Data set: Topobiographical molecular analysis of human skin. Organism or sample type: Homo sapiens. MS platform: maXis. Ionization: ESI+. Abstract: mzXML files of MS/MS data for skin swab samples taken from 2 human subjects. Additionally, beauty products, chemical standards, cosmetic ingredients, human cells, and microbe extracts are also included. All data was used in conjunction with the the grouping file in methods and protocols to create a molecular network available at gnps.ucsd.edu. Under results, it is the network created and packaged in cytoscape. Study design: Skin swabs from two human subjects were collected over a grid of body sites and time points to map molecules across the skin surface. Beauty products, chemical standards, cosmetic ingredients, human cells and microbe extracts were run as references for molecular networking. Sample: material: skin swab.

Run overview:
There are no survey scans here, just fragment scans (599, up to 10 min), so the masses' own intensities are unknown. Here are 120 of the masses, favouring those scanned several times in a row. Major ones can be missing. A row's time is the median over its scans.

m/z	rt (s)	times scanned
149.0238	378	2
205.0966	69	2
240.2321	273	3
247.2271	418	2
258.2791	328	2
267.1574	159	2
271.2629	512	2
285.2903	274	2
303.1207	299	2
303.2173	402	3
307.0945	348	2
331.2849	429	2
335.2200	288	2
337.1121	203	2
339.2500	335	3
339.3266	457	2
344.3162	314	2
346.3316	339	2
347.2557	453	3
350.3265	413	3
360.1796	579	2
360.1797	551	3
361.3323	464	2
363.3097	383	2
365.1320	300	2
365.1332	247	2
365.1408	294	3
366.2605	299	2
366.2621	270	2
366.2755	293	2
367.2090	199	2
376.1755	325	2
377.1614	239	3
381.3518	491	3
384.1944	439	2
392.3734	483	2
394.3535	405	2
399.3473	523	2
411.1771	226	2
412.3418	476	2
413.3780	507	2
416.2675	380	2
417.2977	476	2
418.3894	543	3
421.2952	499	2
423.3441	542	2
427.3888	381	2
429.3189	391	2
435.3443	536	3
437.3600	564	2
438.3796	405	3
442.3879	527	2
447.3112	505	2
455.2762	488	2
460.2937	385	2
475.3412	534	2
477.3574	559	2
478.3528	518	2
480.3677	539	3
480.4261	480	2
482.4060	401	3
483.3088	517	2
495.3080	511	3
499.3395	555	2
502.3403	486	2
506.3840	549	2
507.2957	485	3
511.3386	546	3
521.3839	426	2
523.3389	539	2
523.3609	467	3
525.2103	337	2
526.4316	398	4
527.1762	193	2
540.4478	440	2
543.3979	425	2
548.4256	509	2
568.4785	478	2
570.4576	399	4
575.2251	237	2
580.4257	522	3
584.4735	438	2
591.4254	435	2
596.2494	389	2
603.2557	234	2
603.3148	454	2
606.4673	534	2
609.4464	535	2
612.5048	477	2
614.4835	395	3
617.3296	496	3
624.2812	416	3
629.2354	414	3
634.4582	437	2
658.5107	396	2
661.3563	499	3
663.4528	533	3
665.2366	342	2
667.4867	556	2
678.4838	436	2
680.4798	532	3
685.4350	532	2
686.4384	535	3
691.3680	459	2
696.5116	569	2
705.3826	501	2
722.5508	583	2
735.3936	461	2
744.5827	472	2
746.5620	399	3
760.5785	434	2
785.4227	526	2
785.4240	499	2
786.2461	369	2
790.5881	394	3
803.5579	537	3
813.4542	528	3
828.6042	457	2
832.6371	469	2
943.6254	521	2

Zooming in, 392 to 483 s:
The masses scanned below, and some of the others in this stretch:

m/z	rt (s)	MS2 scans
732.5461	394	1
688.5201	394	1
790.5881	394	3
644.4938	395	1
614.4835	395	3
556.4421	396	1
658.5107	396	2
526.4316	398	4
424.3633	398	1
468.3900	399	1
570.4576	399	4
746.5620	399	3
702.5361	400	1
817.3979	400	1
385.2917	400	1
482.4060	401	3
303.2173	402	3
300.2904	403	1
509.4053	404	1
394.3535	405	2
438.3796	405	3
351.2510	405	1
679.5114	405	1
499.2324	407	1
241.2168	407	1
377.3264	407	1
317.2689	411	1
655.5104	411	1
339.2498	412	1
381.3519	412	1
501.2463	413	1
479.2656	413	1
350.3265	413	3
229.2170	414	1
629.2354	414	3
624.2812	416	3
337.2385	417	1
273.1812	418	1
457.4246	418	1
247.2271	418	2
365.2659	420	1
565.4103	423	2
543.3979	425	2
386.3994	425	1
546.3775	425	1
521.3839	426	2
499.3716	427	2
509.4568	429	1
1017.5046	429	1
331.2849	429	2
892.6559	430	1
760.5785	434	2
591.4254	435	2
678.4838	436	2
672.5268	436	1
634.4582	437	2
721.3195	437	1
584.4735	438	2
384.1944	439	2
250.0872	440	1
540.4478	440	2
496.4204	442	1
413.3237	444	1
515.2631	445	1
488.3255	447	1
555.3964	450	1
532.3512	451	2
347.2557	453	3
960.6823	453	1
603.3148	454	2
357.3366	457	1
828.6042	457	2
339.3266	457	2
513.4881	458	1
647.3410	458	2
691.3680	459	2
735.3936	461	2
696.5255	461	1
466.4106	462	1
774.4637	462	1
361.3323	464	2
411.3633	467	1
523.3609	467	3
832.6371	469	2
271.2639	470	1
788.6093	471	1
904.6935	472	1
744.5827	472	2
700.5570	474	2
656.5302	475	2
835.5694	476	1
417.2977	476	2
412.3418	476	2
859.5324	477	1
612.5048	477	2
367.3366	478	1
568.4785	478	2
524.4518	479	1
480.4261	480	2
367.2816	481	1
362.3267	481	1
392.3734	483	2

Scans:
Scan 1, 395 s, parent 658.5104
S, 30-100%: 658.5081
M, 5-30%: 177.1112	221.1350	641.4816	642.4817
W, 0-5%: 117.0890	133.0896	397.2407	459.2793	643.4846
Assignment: Ion formula probably C33H72NO11+. Class: Organooxygen compounds. This scan alone may not settle the call.
Annotated peaks: 117.0890: C6H13O2+ | 177.1112: C8H17O4+ | 221.1350: C10H21O5+ | 459.2793: C20H43O11+ (C13H29N lost) | 641.4816: C33H69O11+ (NH3 lost) | 642.4817: C32H68NO11+ (CH4 lost) | 658.5081: C33H72NO11+ precursor

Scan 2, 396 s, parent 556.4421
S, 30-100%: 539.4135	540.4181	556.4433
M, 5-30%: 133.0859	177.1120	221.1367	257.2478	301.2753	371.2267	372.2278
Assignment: Tentatively Octaethylene glycol monododecyl ether, CCCCCCCCCCCCOCCOCCOCCOCCOCCOCCOCCOCCO or a related isomer (C28H58O9, [M+NH4]+). Class: Organooxygen compounds.
Annotated peaks: 133.0859: C6H13O3+ | 177.1120: C8H17O4+ | 221.1367: C10H21O5+ | 257.2478: C16H33O2+ | 371.2267: C16H35O9+ (C12H27N lost) | 539.4135: C28H59O9+ (NH3 lost) | 556.4433: C28H62NO9+ precursor

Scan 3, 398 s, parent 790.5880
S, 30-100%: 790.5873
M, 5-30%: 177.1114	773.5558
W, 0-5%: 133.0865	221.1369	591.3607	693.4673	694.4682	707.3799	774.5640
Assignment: C39H84NO14+; most likely C39H80O14 as [M+NH4]+. No structure assigned. This scan alone may not settle the call.
Annotated peaks: 133.0865: C6H13O3+ | 177.1114: C8H17O4+ | 221.1369: C10H21O5+ | 591.3607: C26H55O14+ (C13H29N lost) | 773.5558: C39H81O14+ (NH3 lost) | 790.5873: C39H84NO14+ precursor
Chance of each structure for C39H80O14 [M+NH4]+: 31% CCCCCCCCCCCCCOCCOCCOCCOCCOCCOCCOCCOCCOCCOCCOCCOCCOCCO | 6% CC(C)CCCCCCCCCCOCCOCCOCCOCCOCCOCCOCCOCCOCCOCCOCCOCCOCCO | 3% CCCCCCCCCCCCCCCOC(O)COCCOCCOCCOCCOCCOCCOCCOCCOCCOCCOCCO | 60% not listed

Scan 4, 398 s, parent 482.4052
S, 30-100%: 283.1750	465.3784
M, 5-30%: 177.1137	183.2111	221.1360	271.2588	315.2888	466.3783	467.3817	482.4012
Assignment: C25H56NO7+; most likely C25H52O7 as [M+NH4]+. No structure assigned. Class: Organooxygen compounds.
Annotated peaks: 183.2111: C13H27+ | 283.1750: C12H27O7+ (C13H29N lost) | 465.3784: C25H53O7+ (NH3 lost) | 482.4012: C25H56NO7+ precursor
Chance of each structure for C25H52O7 [M+NH4]+: 33% CCCCCCCCCCCCCOCCOCCOCCOCCOCCOCCO | 15% CC(C)CCCCCCCCCCOCCOCCOCCOCCOCCOCCO | 52% not listed

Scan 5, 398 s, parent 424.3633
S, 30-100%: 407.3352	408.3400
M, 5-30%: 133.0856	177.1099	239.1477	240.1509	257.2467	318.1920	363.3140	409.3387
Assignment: [M+NH4]+ of C22H46O6; probably Laureth-5, CCCCCCCCCCCCOCCOCCOCCOCCOCCO or a near isomer. Class: Organooxygen compounds.
Annotated peaks: 239.1477: C10H23O6+ (C12H27N lost) | 407.3352: C22H47O6+ (NH3 lost)

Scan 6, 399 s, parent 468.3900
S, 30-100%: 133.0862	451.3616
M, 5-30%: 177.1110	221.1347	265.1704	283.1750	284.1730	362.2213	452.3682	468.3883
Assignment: Ion formula probably C24H54NO7+. This scan alone may not settle the call.
Annotated peaks: 221.1347: C10H21O5+ | 283.1750: C12H27O7+ (C12H27N lost) | 451.3616: C24H51O7+ (NH3 lost)
Chance of each structure for C24H50O7 [M+NH4]+: 29% Hexaethylene glycol monododecyl ether, CCCCCCCCCCCCOCCOCCOCCOCCOCCOCCO | 3% CC(C)CC(C)CC(OCCOCCOCCOCCOCCOCCO)C(C)(C)C | 68% not listed

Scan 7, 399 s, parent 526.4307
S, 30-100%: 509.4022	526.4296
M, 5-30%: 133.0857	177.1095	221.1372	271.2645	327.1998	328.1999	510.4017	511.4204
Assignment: Ion formula probably C27H60NO8+. Class: Organooxygen compounds. This scan alone may not settle the call.
Annotated peaks: 271.2645: C17H35O2+ | 327.1998: C14H31O8+ (C13H29N lost) | 509.4022: C27H57O8+ (NH3 lost) | 510.4017: C26H56NO8+ (CH4 lost) | 526.4296: C27H60NO8+ precursor

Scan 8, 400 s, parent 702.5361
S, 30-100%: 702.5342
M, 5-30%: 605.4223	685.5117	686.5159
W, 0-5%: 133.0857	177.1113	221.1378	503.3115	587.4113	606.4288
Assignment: C35H76NO12+; most likely C35H72O12 as [M+NH4]+. No structure assigned. Class: Organooxygen compounds. This scan alone may not settle the call.
Annotated peaks: 133.0857: C6H13O3+ | 177.1113: C8H17O4+ | 221.1378: C10H21O5+ | 685.5117: C35H73O12+ (NH3 lost) | 702.5342: C35H76NO12+ precursor
Chance of each structure for C35H72O12 [M+NH4]+: 24% CCCCCCCCCCCCCOCCOCCOCCOCCOCCOCCOCCOCCOCCOCCOCCO | 5% CC(C)CCCCCCCCCCOCCOCCOCCOCCOCCOCCOCCOCCOCCOCCOCCO | 71% not listed

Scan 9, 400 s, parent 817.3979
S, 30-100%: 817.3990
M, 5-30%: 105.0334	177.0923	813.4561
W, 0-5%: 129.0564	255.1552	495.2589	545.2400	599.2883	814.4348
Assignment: Ion formula probably C41H62NaO15+. This ion alone may not settle the call.
Annotated peaks: 105.0334: C7H5O+ | 817.3990: C41H62NaO15+ precursor

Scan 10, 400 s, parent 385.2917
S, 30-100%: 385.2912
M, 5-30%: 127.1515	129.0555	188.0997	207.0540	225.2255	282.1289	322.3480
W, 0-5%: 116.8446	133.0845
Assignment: Ion formula probably C20H42NaO5+. This ion alone may not settle the call.

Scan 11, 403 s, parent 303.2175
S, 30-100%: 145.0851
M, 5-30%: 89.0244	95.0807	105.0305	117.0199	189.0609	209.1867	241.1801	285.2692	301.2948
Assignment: C16H31O5+; most likely C16H30O5 as [M+H]+. No structure assigned. Class: Fatty Acyls. This scan alone may not settle the call.
Annotated peaks: 89.0244: C3H5O3+ | 145.0851: C7H13O3+ (C9H18O2 lost) | 209.1867: C14H25O+ (C2H6O4 lost) | 241.1801: C14H25O3+ (C2H6O2 lost)
Chance of each structure for C16H30O5 [M+H]+: 45% dibutyl 2-butoxybutanedioate, CCCCOC(=O)CC(OCCCC)C(=O)OCCCC | 13% bis(2-methylpropyl) 2-(2-methylpropoxy)butanedioate, CC(C)COC(=O)CC(OCC(C)C)C(=O)OCC(C)C | 42% not listed

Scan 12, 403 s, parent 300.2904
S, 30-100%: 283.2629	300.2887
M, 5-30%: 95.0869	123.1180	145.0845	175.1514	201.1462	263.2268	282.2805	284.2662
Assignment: Composition C18H38NO2+; not identified further.

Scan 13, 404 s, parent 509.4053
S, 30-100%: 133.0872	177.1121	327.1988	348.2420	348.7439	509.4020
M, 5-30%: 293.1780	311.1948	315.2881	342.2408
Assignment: Ion formula probably C27H57O8+.

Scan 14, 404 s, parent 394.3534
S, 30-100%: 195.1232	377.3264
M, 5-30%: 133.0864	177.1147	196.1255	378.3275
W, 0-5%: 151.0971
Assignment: C21H48NO5+; most likely C21H44O5 as [M+NH4]+. No structure assigned. Class: Organooxygen compounds.
Annotated peaks: 151.0971: C6H15O4+ | 195.1232: C8H19O5+ (C13H29N lost) | 377.3264: C21H45O5+ (NH3 lost)
Chance of each structure for C21H44O5 [M+NH4]+: 25% 2-[2-[2-(2-tridecoxyethoxy)ethoxy]ethoxy]ethanol, CCCCCCCCCCCCCOCCOCCOCCOCCO | 3% 2-[2-[2-[2-(11-methyldodecoxy)ethoxy]ethoxy]ethoxy]ethanol, CC(C)CCCCCCCCCCOCCOCCOCCOCCO | 72% not listed

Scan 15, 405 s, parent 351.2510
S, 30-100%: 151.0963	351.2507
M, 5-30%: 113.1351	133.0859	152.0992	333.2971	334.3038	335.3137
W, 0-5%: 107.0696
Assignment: Probably MG 16:1, C19H36O4, as [M+Na]+. This ion alone may not settle the call.
Annotated peaks: 107.0696: C4H11O3+ | 151.0963: C6H15O4+ | 351.2507: C19H36NaO4+ precursor

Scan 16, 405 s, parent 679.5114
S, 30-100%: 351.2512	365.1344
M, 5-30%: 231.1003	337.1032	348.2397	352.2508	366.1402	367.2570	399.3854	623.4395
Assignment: Comes out with scan 15, and together they fit one molecule, C19H36O4, as [M+Na]+ there and [2M+Na]+ here. So this ion is probably C38H72NaO8+.
Annotated peaks: 399.3854: C25H51O3+ | 623.4395: C34H64NaO8+ (C4H8 lost)

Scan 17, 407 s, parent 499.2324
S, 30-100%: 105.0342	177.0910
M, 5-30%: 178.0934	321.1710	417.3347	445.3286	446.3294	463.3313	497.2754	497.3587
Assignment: Ion formula probably C28H35O8+. This ion alone may not settle the call.
Annotated peaks: 105.0342: C7H5O+ | 177.0910: C11H13O2+ | 321.1710: C18H25O5+ (C10H10O3 lost)

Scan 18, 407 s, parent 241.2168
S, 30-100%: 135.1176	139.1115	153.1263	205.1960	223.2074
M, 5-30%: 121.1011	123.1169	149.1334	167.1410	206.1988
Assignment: C15H29O2+; most likely C15H28O2 as [M+H]+. No structure assigned.
Annotated peaks: 121.1011: C9H13+ | 123.1169: C9H15+ (C6H14O2 lost) | 139.1115: C9H15O+ (C6H14O lost) | 153.1263: C10H17O+ (C5H12O lost) | 167.1410: C11H19O+ (C4H10O lost) | 205.1960: C15H25+ (2 H2O lost)

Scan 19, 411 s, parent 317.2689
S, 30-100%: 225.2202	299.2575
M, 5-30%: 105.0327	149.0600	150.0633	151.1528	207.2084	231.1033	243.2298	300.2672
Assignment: Probably MG 15:0, C18H36O4, as [M+H]+.
Annotated peaks: 207.2084: C15H27+ | 225.2202: C15H29O+ (C3H8O3 lost) | 243.2298: C15H31O2+ (C3H6O2 lost) | 299.2575: C18H35O3+ (H2O lost)

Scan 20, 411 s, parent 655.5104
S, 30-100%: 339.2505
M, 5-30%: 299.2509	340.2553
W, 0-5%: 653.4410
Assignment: Appears at about the same time as scan 19, and together they fit one molecule, C18H36O4, as [M+H]+ there and [2M+Na]+ here. So this ion is probably C36H72NaO8+.

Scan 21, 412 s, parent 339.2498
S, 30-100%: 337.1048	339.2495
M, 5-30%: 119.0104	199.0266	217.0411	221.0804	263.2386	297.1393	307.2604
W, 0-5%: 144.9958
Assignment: Comes out with scan 19, and the two masses fit one molecule, C18H36O4, as [M+H]+ there and [M+Na]+ here. That would make the ion C18H36NaO4+.

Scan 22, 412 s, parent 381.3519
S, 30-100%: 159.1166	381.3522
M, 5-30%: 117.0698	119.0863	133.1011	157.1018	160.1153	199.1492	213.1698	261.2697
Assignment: Ion formula probably C28H45+. This scan alone may not settle the call.

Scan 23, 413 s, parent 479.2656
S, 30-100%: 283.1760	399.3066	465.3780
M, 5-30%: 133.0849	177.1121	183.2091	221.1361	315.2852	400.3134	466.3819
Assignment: Ion formula probably C21H44NaO8S+. Class: Organic sulfuric acids and derivatives.
Annotated peaks: 133.0849: C6H13O3+ | 177.1121: C8H17O4+ | 183.2091: C13H27+ | 283.1760: C12H27O7+ (C9H17NaOS lost) | 315.2852: C19H39O3+ (C2H5NaO5S lost) | 399.3066: C21H44NaO5+ (SO3 lost)

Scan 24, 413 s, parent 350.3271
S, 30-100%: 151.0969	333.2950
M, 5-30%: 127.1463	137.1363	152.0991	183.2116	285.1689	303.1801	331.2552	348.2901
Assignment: Ion formula probably C19H44NO4+.
Annotated peaks: 127.1463: C9H19+ | 151.0969: C6H15O4+ (C13H29N lost) | 183.2116: C13H27+ | 333.2950: C19H41O4+ (NH3 lost)
Chance of each structure for C19H40O4 [M+NH4]+: 46% 2-[2-(2-tridecoxyethoxy)ethoxy]ethanol, CCCCCCCCCCCCCOCCOCCOCCO | 54% not listed

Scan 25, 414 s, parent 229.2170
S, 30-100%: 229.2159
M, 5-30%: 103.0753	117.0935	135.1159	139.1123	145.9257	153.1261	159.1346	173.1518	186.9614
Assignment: Ion formula probably C14H29O2+.

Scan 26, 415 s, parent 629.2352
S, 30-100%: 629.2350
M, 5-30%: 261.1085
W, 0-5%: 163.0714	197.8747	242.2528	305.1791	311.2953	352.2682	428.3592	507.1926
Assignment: Composition C34H38NaO10+; not identified further. This ion alone may not settle the call.

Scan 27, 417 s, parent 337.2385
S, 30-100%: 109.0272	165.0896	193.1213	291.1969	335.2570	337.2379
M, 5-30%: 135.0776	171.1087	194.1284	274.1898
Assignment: Ion formula probably C20H33O4+.
Annotated peaks: 109.0272: C6H5O2+ | 165.0896: C10H13O2+ (C10H20O2 lost) | 193.1213: C12H17O2+ (C8H16O2 lost) | 291.1969: C18H27O3+ (C2H6O lost) | 337.2379: C20H33O4+ precursor

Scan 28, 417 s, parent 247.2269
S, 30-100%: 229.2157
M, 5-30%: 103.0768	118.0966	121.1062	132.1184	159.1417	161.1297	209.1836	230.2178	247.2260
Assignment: Ion formula probably C14H31O3+.
Annotated peaks: 229.2157: C14H29O2+ (H2O lost) | 247.2260: C14H31O3+ precursor

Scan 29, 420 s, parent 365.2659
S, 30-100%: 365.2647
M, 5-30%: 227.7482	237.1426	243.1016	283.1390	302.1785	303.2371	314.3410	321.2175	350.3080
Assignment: Ion formula probably C20H38NaO4+. This ion alone may not settle the call.

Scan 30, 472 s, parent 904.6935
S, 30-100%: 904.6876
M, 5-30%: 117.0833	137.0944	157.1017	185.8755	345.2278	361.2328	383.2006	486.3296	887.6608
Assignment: Ion formula probably C46H98NO15+. This ion alone may not settle the call.
Annotated peaks: 137.0944: C9H13O+ | 157.1017: C12H13+ | 361.2328: C22H33O4+ | 887.6608: C46H95O15+ (NH3 lost) | 904.6876: C46H98NO15+ precursor

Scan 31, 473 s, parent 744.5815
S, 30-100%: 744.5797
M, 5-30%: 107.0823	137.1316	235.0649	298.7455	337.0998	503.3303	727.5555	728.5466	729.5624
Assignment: Composition C38H82NO12+; not identified further. This scan alone may not settle the call.

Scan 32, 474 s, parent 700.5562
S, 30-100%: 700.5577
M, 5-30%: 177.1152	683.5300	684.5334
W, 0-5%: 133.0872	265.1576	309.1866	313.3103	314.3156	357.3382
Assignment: Ion formula probably C36H78NO11+. This scan alone may not settle the call.
Annotated peaks: 265.1576: C19H21O+ | 313.3103: C20H41O2+ | 683.5300: C36H75O11+ (NH3 lost) | 700.5577: C36H78NO11+ precursor

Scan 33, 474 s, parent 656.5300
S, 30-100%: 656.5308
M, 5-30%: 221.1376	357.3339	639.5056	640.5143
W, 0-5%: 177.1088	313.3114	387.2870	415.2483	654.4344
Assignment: Ion formula probably C34H74NO10+. This ion alone may not settle the call.
Annotated peaks: 313.3114: C20H41O2+ | 357.3339: C22H45O3+ | 415.2483: C18H39O10+ | 639.5056: C34H71O10+ (NH3 lost) | 656.5308: C34H74NO10+ precursor

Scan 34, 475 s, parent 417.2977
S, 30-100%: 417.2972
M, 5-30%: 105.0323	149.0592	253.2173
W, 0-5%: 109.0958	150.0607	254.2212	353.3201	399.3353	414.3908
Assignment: Ion formula probably C24H42NaO4+. This ion alone may not settle the call.
Annotated peaks: 149.0592: C9H9O2+ | 253.2173: C16H29O2+ (C8H13NaO2 lost) | 417.2972: C24H42NaO4+ precursor

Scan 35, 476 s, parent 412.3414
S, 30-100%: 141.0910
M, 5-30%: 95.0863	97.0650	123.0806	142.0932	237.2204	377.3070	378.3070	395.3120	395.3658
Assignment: Ion formula probably C24H46NO4+. This scan alone may not settle the call.
Annotated peaks: 95.0863: C7H11+ | 97.0650: C6H9O+ | 123.0806: C8H11O+ | 141.0910: C8H13O2+ | 237.2204: C16H29O+ (C8H17NO3 lost) | 377.3070: C24H41O3+ (H2O + NH3 lost) | 395.3120: C24H43O4+ (NH3 lost)

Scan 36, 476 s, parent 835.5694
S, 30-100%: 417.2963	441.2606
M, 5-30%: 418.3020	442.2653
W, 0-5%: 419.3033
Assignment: Ion formula probably C42H84NaO14+. This ion alone may not settle the call.

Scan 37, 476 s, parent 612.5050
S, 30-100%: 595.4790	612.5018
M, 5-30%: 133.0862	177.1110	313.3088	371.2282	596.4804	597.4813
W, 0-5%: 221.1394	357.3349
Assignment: Tentatively CCCCCCCCCCCCCCCCOCCOCCOCCOCCOCCOCCOCCOCCO or a related isomer (C32H66O9, [M+NH4]+).
Annotated peaks: 313.3088: C20H41O2+ | 371.2282: C16H35O9+ | 595.4790: C32H67O9+ (NH3 lost) | 612.5018: C32H70NO9+ precursor

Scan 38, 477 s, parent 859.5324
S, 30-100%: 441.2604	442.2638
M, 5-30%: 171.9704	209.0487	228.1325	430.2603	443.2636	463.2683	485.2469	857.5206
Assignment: C50H76NaO10+; most likely C25H38O5 as [2M+Na]+. No structure assigned. This ion alone may not settle the call.

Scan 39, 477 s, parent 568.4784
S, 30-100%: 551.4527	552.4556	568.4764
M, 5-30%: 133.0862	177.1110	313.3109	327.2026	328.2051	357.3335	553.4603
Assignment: Tentatively CCCCCCCCCCCCCCCCOCCOCCOCCOCCOCCOCCOCCO or a related isomer (C30H62O8, [M+NH4]+). Class: Organooxygen compounds.
Annotated peaks: 327.2026: C14H31O8+ | 551.4527: C30H63O8+ (NH3 lost) | 568.4764: C30H66NO8+ precursor

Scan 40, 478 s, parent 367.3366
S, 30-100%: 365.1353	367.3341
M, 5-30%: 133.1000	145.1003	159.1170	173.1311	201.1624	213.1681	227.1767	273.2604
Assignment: Ion formula probably C27H43+. This scan alone may not settle the call.

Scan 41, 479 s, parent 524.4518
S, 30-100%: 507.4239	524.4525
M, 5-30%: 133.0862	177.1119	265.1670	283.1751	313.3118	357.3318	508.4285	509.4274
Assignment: Tentatively CCCCCCCCCCCCCCCCOCCOCCOCCOCCOCCOCCO or a related isomer (C28H58O7, [M+NH4]+). Class: Organooxygen compounds.
Annotated peaks: 283.1751: C12H27O7+ | 507.4239: C28H59O7+ (NH3 lost) | 524.4525: C28H62NO7+ precursor

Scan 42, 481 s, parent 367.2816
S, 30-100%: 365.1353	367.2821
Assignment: Composition C20H40NaO4+; not identified further. This ion alone may not settle the call.

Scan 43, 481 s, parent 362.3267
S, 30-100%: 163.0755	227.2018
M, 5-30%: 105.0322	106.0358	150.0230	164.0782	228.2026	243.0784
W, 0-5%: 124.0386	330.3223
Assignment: Composition C20H44NO4+; not identified further.

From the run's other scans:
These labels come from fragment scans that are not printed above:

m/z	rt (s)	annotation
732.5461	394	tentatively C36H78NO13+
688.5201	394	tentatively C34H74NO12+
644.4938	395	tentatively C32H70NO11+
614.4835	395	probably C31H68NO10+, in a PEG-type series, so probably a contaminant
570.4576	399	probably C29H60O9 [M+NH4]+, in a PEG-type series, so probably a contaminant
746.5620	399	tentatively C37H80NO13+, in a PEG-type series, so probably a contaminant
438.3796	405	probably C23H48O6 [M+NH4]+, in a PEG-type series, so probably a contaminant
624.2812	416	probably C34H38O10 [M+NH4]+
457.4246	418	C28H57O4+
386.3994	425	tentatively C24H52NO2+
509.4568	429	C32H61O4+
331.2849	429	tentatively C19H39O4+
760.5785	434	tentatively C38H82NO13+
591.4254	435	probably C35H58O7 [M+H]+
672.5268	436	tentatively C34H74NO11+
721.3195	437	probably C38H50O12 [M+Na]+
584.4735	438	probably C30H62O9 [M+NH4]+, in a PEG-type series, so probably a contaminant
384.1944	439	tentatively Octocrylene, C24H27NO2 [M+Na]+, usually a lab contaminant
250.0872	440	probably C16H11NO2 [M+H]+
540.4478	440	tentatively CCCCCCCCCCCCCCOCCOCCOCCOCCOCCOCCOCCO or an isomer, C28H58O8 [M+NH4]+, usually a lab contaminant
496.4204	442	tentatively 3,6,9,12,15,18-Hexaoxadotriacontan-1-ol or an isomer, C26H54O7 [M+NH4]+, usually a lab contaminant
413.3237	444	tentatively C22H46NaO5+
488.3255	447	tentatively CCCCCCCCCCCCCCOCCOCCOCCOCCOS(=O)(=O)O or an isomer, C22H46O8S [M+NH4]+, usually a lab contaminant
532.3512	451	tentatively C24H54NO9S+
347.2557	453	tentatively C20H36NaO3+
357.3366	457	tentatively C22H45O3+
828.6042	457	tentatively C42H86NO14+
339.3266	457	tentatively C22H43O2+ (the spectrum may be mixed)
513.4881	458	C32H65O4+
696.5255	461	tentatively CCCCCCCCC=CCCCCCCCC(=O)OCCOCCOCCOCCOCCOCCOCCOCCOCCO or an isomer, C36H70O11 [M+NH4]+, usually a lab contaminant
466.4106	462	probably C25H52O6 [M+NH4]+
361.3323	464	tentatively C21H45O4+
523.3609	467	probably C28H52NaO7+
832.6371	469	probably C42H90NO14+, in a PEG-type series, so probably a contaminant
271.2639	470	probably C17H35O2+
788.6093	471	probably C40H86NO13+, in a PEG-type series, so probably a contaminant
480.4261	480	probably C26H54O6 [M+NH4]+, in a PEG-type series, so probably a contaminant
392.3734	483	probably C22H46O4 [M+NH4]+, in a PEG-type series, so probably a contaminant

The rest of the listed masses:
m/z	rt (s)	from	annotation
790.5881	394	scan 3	probably C39H80O14 [M+NH4]+, in a PEG-type series, so probably a contaminant
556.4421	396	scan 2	tentatively Octaethylene glycol monododecyl ether or an isomer, C28H58O9 [M+NH4]+, usually a lab contaminant
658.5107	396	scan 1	tentatively C33H72NO11+, in a PEG-type series, so probably a contaminant
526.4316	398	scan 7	tentatively C27H60NO8+, in a PEG-type series, so probably a contaminant
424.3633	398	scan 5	likely Laureth-5 or an isomer, C22H46O6 [M+NH4]+, usually a lab contaminant
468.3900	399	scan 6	tentatively C24H54NO7+
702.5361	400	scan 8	probably C35H72O12 [M+NH4]+, in a PEG-type series, so probably a contaminant
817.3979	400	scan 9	tentatively C41H62NaO15+
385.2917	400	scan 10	tentatively C20H42NaO5+
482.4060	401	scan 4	probably C25H52O7 [M+NH4]+, in a PEG-type series, so probably a contaminant
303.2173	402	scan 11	probably C16H30O5 [M+H]+
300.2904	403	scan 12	probably C18H38NO2+
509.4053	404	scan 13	tentatively C27H57O8+
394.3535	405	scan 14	probably C21H44O5 [M+NH4]+, in a PEG-type series, so probably a contaminant
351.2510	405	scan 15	likely MG 16:1, C19H36O4 [M+Na]+
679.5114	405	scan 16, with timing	probably [2M+Na]+ of the molecule that gives 351.2510 (likely MG 16:1)
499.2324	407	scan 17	tentatively C28H35O8+
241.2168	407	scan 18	probably C15H28O2 [M+H]+
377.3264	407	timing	probably [M+H]+ of the molecule that gives 394.3535 (C21H44O5), in a PEG-type series, so probably a contaminant
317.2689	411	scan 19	likely MG 15:0, C18H36O4 [M+H]+
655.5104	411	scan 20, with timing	probably [2M+Na]+ of the molecule that gives 317.2689 (likely MG 15:0)
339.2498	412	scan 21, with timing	probably [M+Na]+ of the molecule that gives 317.2689 (likely MG 15:0)
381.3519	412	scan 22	tentatively C28H45+
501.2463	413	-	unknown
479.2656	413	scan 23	tentatively C21H44NaO8S+
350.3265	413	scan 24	tentatively C19H44NO4+, in a PEG-type series, so probably a contaminant
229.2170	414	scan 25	tentatively C14H29O2+
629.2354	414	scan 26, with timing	probably [M+Na]+ of the molecule that gives 624.2812 (C34H38O10)
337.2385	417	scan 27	tentatively C20H33O4+
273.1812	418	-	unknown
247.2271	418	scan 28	tentatively C14H31O3+
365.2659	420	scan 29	tentatively C20H38NaO4+
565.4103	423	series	likely an ethoxylated polymer, in a series with steps of C2H4O
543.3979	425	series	likely an ethoxylated polymer, in a series with steps of C2H4O
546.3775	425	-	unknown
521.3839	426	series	likely an ethoxylated polymer, in a series with steps of C2H4O
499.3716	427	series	likely an ethoxylated polymer, in a series with steps of C2H4O
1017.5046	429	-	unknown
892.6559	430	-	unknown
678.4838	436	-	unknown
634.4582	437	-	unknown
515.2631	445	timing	probably [M+2Na-H]+ of the molecule that gives 488.3255 (tentatively CCCCCCCCCCCCCCOCCOCCOCCOCCOS(=O)(=O)O or an isomer), usually a lab contaminant
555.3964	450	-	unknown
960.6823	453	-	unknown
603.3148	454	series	likely an ethoxylated polymer, in a series with steps of C2H4O
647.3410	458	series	likely an ethoxylated polymer, in a series with steps of C2H4O
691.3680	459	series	likely an ethoxylated polymer, in a series with steps of C2H4O
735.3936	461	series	likely an ethoxylated polymer, in a series with steps of C2H4O
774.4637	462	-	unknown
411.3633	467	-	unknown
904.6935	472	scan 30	tentatively C46H98NO15+
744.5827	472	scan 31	probably C38H82NO12+, in a PEG-type series, so probably a contaminant
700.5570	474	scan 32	tentatively C36H78NO11+, in a PEG-type series, so probably a contaminant
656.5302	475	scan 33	tentatively C34H74NO10+, in a PEG-type series, so probably a contaminant
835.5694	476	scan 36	tentatively C42H84NaO14+
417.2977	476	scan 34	tentatively C24H42NaO4+
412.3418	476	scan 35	tentatively C24H46NO4+
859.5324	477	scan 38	probably C25H38O5 [2M+Na]+
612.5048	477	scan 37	tentatively CCCCCCCCCCCCCCCCOCCOCCOCCOCCOCCOCCOCCOCCO or an isomer, C32H66O9 [M+NH4]+, usually a lab contaminant
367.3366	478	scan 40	tentatively C27H43+
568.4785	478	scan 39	tentatively CCCCCCCCCCCCCCCCOCCOCCOCCOCCOCCOCCOCCO or an isomer, C30H62O8 [M+NH4]+, usually a lab contaminant
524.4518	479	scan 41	tentatively CCCCCCCCCCCCCCCCOCCOCCOCCOCCOCCOCCO or an isomer, C28H58O7 [M+NH4]+, usually a lab contaminant
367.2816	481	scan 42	probably C20H40NaO4+
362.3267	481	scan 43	probably C20H44NO4+

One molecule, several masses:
- At 405 s, 2 masses probably come from one molecule, C21H44O5, in a PEG-type series, so probably a contaminant: 394.3535 [M+NH4]+ and 377.3264 [M+H]+.
- At 405 s, 2 masses probably come from one molecule, likely MG 16:1 (C19H36O4): 351.2510 [M+Na]+ and 679.5114 [2M+Na]+.
- At 411 s, 3 masses probably come from one molecule, likely MG 15:0 (C18H36O4): 317.2689 [M+H]+, 339.2498 [M+Na]+ and 655.5104 [2M+Na]+.
- At 416 s, 2 masses probably come from one molecule, C34H38O10: 624.2812 [M+NH4]+ and 629.2354 [M+Na]+.
- At 447 s, 2 masses probably come from one molecule, tentatively CCCCCCCCCCCCCCOCCOCCOCCOCCOS(=O)(=O)O or an isomer (C22H46O8S), usually a lab contaminant: 488.3255 [M+NH4]+ and 515.2631 [M+2Na-H]+.